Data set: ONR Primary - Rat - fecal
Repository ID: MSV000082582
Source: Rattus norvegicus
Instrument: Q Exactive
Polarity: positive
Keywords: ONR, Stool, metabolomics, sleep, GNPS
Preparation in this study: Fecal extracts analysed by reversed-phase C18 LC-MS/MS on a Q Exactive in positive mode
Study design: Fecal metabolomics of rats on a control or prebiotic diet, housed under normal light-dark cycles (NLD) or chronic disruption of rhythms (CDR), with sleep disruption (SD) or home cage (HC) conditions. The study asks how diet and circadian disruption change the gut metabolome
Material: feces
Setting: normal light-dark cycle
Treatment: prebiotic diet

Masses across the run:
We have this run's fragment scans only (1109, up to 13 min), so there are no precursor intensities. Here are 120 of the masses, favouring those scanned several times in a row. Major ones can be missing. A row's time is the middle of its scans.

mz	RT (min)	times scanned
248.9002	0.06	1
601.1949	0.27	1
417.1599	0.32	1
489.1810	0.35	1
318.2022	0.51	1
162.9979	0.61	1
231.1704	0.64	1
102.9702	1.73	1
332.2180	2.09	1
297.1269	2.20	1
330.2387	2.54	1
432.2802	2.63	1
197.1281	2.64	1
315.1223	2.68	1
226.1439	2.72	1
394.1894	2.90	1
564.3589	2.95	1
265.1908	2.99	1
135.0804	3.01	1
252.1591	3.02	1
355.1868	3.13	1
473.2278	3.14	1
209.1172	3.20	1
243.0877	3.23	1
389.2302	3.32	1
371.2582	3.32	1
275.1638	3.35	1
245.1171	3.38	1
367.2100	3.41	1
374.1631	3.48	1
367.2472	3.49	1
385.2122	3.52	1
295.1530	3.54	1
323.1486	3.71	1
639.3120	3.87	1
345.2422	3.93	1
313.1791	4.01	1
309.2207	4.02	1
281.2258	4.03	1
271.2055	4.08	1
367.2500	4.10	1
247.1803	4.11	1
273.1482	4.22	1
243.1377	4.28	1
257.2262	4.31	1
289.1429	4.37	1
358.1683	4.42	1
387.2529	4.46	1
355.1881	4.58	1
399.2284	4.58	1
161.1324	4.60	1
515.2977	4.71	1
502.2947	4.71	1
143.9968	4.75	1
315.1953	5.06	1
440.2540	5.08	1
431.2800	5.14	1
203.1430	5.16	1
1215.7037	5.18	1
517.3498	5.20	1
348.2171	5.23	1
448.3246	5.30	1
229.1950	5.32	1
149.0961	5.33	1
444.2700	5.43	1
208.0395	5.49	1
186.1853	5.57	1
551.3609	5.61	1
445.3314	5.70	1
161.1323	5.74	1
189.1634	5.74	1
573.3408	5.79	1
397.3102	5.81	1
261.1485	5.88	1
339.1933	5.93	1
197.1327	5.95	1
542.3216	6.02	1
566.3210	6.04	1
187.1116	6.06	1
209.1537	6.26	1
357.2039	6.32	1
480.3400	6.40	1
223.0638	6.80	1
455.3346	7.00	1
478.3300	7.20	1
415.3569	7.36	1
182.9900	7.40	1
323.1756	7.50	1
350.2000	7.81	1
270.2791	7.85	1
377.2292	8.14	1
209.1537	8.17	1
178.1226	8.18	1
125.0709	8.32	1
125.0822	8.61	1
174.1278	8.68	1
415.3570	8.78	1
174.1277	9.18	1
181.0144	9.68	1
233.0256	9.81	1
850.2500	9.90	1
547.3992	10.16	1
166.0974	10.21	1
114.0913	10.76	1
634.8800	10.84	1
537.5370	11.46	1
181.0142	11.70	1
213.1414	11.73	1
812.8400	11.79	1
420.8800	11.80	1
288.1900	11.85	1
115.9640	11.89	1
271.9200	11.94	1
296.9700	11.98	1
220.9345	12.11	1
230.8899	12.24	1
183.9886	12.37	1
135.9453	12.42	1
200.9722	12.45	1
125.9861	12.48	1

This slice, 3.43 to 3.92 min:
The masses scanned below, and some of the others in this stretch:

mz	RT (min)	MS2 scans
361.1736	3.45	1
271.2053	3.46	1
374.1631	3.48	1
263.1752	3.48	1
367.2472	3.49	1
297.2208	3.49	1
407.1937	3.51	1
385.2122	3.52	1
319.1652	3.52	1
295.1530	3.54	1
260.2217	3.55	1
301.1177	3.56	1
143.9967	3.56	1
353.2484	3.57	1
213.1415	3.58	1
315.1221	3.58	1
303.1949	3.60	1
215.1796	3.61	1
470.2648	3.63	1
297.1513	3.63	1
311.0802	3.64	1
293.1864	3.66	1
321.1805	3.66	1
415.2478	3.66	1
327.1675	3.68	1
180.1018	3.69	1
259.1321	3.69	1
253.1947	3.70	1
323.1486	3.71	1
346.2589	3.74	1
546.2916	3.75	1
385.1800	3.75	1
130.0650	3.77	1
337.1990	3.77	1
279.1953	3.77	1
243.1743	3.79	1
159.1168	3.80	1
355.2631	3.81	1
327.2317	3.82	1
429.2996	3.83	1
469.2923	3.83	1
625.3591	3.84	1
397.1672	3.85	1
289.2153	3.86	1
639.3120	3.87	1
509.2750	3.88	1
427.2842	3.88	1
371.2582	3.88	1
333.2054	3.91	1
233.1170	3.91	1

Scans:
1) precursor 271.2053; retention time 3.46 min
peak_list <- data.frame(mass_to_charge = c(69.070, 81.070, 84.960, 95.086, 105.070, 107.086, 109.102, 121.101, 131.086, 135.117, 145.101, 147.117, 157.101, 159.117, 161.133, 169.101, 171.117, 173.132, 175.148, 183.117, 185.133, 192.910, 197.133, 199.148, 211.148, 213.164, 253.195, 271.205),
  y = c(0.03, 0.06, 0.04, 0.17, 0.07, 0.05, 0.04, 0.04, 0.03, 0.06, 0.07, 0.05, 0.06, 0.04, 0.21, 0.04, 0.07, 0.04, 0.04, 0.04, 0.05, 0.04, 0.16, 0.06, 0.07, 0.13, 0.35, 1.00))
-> Composition C19H27O+; not identified further. Confidence 1.00. Likely class: Steroids and steroid derivatives.

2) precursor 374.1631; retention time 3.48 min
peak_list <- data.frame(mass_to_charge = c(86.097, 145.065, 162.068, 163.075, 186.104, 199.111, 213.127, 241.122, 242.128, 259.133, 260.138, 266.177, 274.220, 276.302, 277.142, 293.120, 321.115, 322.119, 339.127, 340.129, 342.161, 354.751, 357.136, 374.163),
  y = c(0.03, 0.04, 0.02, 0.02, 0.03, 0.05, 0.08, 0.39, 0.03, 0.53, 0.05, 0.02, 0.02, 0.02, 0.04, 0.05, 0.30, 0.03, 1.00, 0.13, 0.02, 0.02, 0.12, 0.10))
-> Ion C17H28NO6S+, likely [M+NH4]+ of C17H24O6S; structure open. Confidence 0.98.

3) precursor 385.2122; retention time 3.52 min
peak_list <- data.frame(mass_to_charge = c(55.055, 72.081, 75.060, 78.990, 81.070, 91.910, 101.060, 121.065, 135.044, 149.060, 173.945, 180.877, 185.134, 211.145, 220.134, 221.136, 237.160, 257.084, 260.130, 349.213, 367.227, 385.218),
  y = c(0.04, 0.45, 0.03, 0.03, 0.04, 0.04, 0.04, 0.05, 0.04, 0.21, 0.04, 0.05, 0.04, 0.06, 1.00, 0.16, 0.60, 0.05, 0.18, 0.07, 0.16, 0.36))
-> Peaks explained: 237.160 C13H21N2O2+, 220.134 C13H18NO2+, 149.060 C9H9O2+, 72.081 C4H10N+. Composition C22H29N2O4+; not identified further. Confidence 1.00.

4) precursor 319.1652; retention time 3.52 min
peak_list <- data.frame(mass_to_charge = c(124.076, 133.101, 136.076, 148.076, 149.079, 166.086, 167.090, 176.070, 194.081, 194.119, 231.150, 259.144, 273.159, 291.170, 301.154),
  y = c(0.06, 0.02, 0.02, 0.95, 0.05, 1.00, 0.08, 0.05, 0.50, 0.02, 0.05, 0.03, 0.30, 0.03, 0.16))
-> Ion C17H23N2O4+, likely [M+H]+ of C17H22N2O4; structure open. Confidence 0.95.

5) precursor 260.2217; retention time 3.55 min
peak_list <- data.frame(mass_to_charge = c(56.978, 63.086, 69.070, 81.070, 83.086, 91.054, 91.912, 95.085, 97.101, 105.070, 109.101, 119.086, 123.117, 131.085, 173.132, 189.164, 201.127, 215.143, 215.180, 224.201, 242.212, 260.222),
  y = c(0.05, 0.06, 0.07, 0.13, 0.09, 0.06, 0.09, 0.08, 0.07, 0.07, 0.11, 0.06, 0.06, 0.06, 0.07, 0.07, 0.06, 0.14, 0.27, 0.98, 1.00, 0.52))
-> Ion C14H30NO3+, likely [M+H]+ of C14H29NO3; structure open. Confidence 0.96.

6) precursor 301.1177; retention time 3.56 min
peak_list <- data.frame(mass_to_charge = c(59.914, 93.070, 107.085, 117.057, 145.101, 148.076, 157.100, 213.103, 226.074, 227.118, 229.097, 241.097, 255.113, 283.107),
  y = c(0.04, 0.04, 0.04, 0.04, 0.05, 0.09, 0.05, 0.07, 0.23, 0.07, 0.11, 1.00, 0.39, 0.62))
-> Ion C16H17N2O4+, likely [M+H]+ of C16H16N2O4; structure open. Confidence 0.91.
Possible structures for C16H16N2O4 [M+H]+ (probability):
- C=CC1=C(C)C(=CC2=NC(=O)C(CCC(=O)O)=C2C)NC1=O (0.16)
- something else (0.84)

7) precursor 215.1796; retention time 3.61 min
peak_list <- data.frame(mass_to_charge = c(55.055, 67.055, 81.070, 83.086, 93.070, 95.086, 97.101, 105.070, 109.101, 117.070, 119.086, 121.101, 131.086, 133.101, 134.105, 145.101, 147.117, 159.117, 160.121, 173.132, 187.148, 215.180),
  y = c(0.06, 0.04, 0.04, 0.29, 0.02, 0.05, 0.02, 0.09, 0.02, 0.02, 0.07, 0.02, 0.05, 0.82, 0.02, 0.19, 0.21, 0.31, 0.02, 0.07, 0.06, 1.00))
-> Composition C16H23+; not identified further. Confidence 1.00.

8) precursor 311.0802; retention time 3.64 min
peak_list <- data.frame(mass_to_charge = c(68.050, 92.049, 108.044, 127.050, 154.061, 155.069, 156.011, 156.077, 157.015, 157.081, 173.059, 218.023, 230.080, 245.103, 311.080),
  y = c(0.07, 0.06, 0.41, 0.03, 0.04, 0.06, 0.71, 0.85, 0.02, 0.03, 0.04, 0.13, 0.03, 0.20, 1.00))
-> Neutral formula C12H14N4O4S ([M+H]+); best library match Sulfadimethoxine, SMILES COc1cc(NS(=O)(=O)c2ccc(N)cc2)nc(OC)n1. Ambiguous: Sulfadoxine (COc1ncnc(NS(=O)(=O)c2ccc(N)cc2)c1OC) fits too.

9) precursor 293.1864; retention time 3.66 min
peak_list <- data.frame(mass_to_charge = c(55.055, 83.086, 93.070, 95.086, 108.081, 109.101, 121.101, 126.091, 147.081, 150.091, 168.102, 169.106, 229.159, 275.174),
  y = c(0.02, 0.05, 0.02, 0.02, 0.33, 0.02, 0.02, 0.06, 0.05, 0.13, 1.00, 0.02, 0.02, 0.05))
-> Composition C16H25N2O3+; not identified further. Confidence 0.98.

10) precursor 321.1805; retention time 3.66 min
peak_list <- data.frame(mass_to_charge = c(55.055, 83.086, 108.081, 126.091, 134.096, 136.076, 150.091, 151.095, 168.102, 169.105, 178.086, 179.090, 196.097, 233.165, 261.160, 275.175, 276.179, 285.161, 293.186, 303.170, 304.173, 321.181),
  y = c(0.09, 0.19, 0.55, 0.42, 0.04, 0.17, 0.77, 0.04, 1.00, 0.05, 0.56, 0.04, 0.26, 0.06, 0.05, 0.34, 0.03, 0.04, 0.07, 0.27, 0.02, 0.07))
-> Ion C17H25N2O4+, likely [M+H]+ of C17H24N2O4; structure open. Confidence 0.92.

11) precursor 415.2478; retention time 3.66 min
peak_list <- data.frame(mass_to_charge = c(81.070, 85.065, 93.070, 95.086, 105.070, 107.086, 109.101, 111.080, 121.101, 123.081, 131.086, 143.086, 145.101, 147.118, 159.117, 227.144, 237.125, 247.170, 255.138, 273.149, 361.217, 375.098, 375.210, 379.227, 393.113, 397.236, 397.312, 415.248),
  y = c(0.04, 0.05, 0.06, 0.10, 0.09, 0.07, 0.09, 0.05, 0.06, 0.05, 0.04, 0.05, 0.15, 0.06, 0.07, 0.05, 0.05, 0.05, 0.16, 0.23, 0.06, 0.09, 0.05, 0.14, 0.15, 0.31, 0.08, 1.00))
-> Composition C25H35O5+; not identified further. Confidence 0.98.

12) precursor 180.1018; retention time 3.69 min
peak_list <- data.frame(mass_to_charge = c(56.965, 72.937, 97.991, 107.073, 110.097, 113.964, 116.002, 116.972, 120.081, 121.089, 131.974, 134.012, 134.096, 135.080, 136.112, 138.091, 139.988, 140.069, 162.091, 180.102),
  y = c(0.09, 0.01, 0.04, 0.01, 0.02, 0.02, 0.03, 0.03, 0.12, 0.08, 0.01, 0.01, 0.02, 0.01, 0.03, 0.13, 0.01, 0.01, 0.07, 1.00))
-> Composition C10H14NO2+; not identified further. Confidence 0.99.

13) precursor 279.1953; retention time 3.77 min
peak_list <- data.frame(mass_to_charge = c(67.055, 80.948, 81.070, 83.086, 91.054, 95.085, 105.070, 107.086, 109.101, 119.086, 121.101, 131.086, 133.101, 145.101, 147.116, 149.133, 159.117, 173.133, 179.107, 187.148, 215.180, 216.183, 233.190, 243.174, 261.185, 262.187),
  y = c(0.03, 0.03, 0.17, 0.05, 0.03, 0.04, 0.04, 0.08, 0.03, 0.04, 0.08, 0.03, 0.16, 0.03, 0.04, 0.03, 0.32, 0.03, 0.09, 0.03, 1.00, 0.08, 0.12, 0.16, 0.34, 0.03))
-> Composition C17H27O3+; not identified further. Confidence 0.99.

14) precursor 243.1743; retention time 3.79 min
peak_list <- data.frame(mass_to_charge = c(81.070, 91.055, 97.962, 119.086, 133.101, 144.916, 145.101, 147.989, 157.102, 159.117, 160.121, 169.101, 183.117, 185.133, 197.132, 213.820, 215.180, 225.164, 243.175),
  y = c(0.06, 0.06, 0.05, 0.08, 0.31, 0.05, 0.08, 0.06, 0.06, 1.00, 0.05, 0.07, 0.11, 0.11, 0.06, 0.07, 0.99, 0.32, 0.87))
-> Assigned product ions: 225.164 C17H21+, 215.180 C16H23+, 159.117 C12H15+. Composition C17H23O+; not identified further. Confidence 1.00.

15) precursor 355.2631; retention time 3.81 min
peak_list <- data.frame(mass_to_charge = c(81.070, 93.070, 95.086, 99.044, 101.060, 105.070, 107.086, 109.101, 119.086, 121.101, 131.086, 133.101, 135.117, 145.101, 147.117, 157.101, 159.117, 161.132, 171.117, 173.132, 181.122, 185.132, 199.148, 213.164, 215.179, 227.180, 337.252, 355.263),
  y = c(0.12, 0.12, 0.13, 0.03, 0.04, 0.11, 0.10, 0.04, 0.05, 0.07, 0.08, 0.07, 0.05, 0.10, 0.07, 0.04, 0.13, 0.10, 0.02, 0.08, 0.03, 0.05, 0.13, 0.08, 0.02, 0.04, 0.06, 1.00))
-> Composition C24H35O2+; not identified further. Confidence 1.00.

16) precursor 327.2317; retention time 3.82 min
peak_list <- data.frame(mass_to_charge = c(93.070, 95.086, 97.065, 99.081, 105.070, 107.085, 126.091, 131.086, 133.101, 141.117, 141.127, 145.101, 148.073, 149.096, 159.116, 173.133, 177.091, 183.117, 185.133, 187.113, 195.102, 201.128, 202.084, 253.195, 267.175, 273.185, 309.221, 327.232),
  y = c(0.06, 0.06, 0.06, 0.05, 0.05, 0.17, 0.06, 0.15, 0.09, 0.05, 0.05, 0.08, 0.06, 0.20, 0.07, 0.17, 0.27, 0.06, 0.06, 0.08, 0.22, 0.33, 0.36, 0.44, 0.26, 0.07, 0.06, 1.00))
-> Composition C22H31O2+; not identified further. Confidence 0.99.

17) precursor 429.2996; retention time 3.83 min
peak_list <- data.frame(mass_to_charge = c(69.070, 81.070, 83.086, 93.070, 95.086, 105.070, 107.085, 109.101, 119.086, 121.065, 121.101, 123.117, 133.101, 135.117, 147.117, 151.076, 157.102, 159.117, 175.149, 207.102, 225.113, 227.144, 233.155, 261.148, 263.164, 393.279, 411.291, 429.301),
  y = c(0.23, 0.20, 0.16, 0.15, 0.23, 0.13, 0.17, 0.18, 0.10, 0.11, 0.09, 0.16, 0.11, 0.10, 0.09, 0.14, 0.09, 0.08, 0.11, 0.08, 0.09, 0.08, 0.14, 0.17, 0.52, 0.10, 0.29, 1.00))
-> Peaks explained: 411.291 C27H39O3+, 263.164 C16H23O3+, 95.086 C7H11+, 69.070 C5H9+. Composition C27H41O4+; not identified further. Confidence 0.99.

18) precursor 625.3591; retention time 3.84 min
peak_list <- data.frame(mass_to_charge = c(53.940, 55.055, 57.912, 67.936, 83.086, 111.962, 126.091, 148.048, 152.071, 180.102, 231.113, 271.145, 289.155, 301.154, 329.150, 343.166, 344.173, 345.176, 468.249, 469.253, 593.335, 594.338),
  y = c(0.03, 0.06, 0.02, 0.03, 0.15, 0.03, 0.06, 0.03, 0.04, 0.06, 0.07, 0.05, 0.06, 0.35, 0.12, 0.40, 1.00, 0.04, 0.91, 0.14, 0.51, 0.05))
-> Ion C34H49N4O7+, likely [M+H]+ of C34H48N4O7; structure open. Confidence 0.98.

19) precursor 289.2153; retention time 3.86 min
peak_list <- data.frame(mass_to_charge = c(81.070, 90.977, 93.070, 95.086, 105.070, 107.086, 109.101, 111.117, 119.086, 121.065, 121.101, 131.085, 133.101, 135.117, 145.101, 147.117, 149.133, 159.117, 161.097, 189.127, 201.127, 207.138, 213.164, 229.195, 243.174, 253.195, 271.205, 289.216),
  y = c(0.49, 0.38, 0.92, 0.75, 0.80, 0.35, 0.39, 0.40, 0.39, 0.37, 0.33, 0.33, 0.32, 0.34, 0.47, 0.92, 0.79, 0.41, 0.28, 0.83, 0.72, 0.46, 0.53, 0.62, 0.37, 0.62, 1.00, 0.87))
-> Fragment formulas: 271.205 C19H27O+, 189.127 C13H17O+, 147.117 C11H15+, 93.070 C7H9+. Composition C19H29O2+; not identified further. Confidence 1.00.

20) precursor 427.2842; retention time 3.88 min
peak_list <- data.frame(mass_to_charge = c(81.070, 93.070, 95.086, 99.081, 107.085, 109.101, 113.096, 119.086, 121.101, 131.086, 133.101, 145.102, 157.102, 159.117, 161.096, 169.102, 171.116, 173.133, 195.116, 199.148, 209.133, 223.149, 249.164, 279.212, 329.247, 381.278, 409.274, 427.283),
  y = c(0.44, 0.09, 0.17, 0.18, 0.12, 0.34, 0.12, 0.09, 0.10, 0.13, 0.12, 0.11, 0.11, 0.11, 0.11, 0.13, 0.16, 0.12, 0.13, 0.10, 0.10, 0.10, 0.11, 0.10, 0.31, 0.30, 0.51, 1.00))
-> Composition C27H39O4+; not identified further. Confidence 0.99.

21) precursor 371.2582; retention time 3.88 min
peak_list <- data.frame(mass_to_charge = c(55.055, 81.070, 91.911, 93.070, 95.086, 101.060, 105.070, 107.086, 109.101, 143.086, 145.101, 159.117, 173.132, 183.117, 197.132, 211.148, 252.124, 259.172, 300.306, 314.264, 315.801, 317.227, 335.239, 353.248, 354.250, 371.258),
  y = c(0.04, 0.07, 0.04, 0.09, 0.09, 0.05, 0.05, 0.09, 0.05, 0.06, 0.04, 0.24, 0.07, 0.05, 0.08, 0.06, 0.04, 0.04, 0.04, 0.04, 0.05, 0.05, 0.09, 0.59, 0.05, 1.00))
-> Composition C24H35O3+; not identified further. Confidence 1.00. Likely class: Steroids and steroid derivatives.

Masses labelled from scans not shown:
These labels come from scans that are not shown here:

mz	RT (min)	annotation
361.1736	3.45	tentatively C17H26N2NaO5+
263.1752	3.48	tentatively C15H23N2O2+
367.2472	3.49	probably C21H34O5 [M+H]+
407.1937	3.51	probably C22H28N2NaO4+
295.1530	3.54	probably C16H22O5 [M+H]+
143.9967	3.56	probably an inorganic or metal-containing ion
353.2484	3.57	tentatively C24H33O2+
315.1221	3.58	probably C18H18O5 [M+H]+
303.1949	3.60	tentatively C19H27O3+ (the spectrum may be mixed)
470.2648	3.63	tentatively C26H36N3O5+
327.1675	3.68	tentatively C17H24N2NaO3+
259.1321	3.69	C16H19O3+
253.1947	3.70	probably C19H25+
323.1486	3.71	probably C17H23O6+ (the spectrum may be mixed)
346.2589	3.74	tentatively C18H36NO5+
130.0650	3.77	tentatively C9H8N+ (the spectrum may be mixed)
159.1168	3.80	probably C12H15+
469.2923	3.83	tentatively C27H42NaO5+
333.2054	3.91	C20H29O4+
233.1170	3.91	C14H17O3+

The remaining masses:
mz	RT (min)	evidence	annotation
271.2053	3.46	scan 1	C19H27O+
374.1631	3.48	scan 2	probably C17H24O6S [M+NH4]+
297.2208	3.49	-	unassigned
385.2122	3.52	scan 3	C22H29N2O4+
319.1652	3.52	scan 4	probably C17H22N2O4 [M+H]+
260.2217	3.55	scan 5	probably C14H29NO3 [M+H]+
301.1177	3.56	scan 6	probably C16H16N2O4 [M+H]+
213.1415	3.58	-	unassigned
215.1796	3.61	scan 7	C16H23+
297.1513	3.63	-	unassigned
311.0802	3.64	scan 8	putatively Sulfadimethoxine or an isomer, C12H14N4O4S [M+H]+, often an added standard
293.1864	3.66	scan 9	C16H25N2O3+
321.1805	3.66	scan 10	probably C17H24N2O4 [M+H]+
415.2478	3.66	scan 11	C25H35O5+
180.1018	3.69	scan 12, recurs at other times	C10H14NO2+ (perhaps background, or a peak's tail)
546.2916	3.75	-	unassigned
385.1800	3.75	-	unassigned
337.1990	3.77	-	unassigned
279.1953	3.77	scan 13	C17H27O3+
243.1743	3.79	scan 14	C17H23O+
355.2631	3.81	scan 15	C24H35O2+
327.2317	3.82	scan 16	C22H31O2+
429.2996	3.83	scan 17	C27H41O4+
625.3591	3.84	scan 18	probably C34H48N4O7 [M+H]+
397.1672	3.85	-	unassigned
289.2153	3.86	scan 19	C19H29O2+
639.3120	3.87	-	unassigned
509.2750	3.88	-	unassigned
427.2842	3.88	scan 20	C27H39O4+
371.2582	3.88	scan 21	C24H35O3+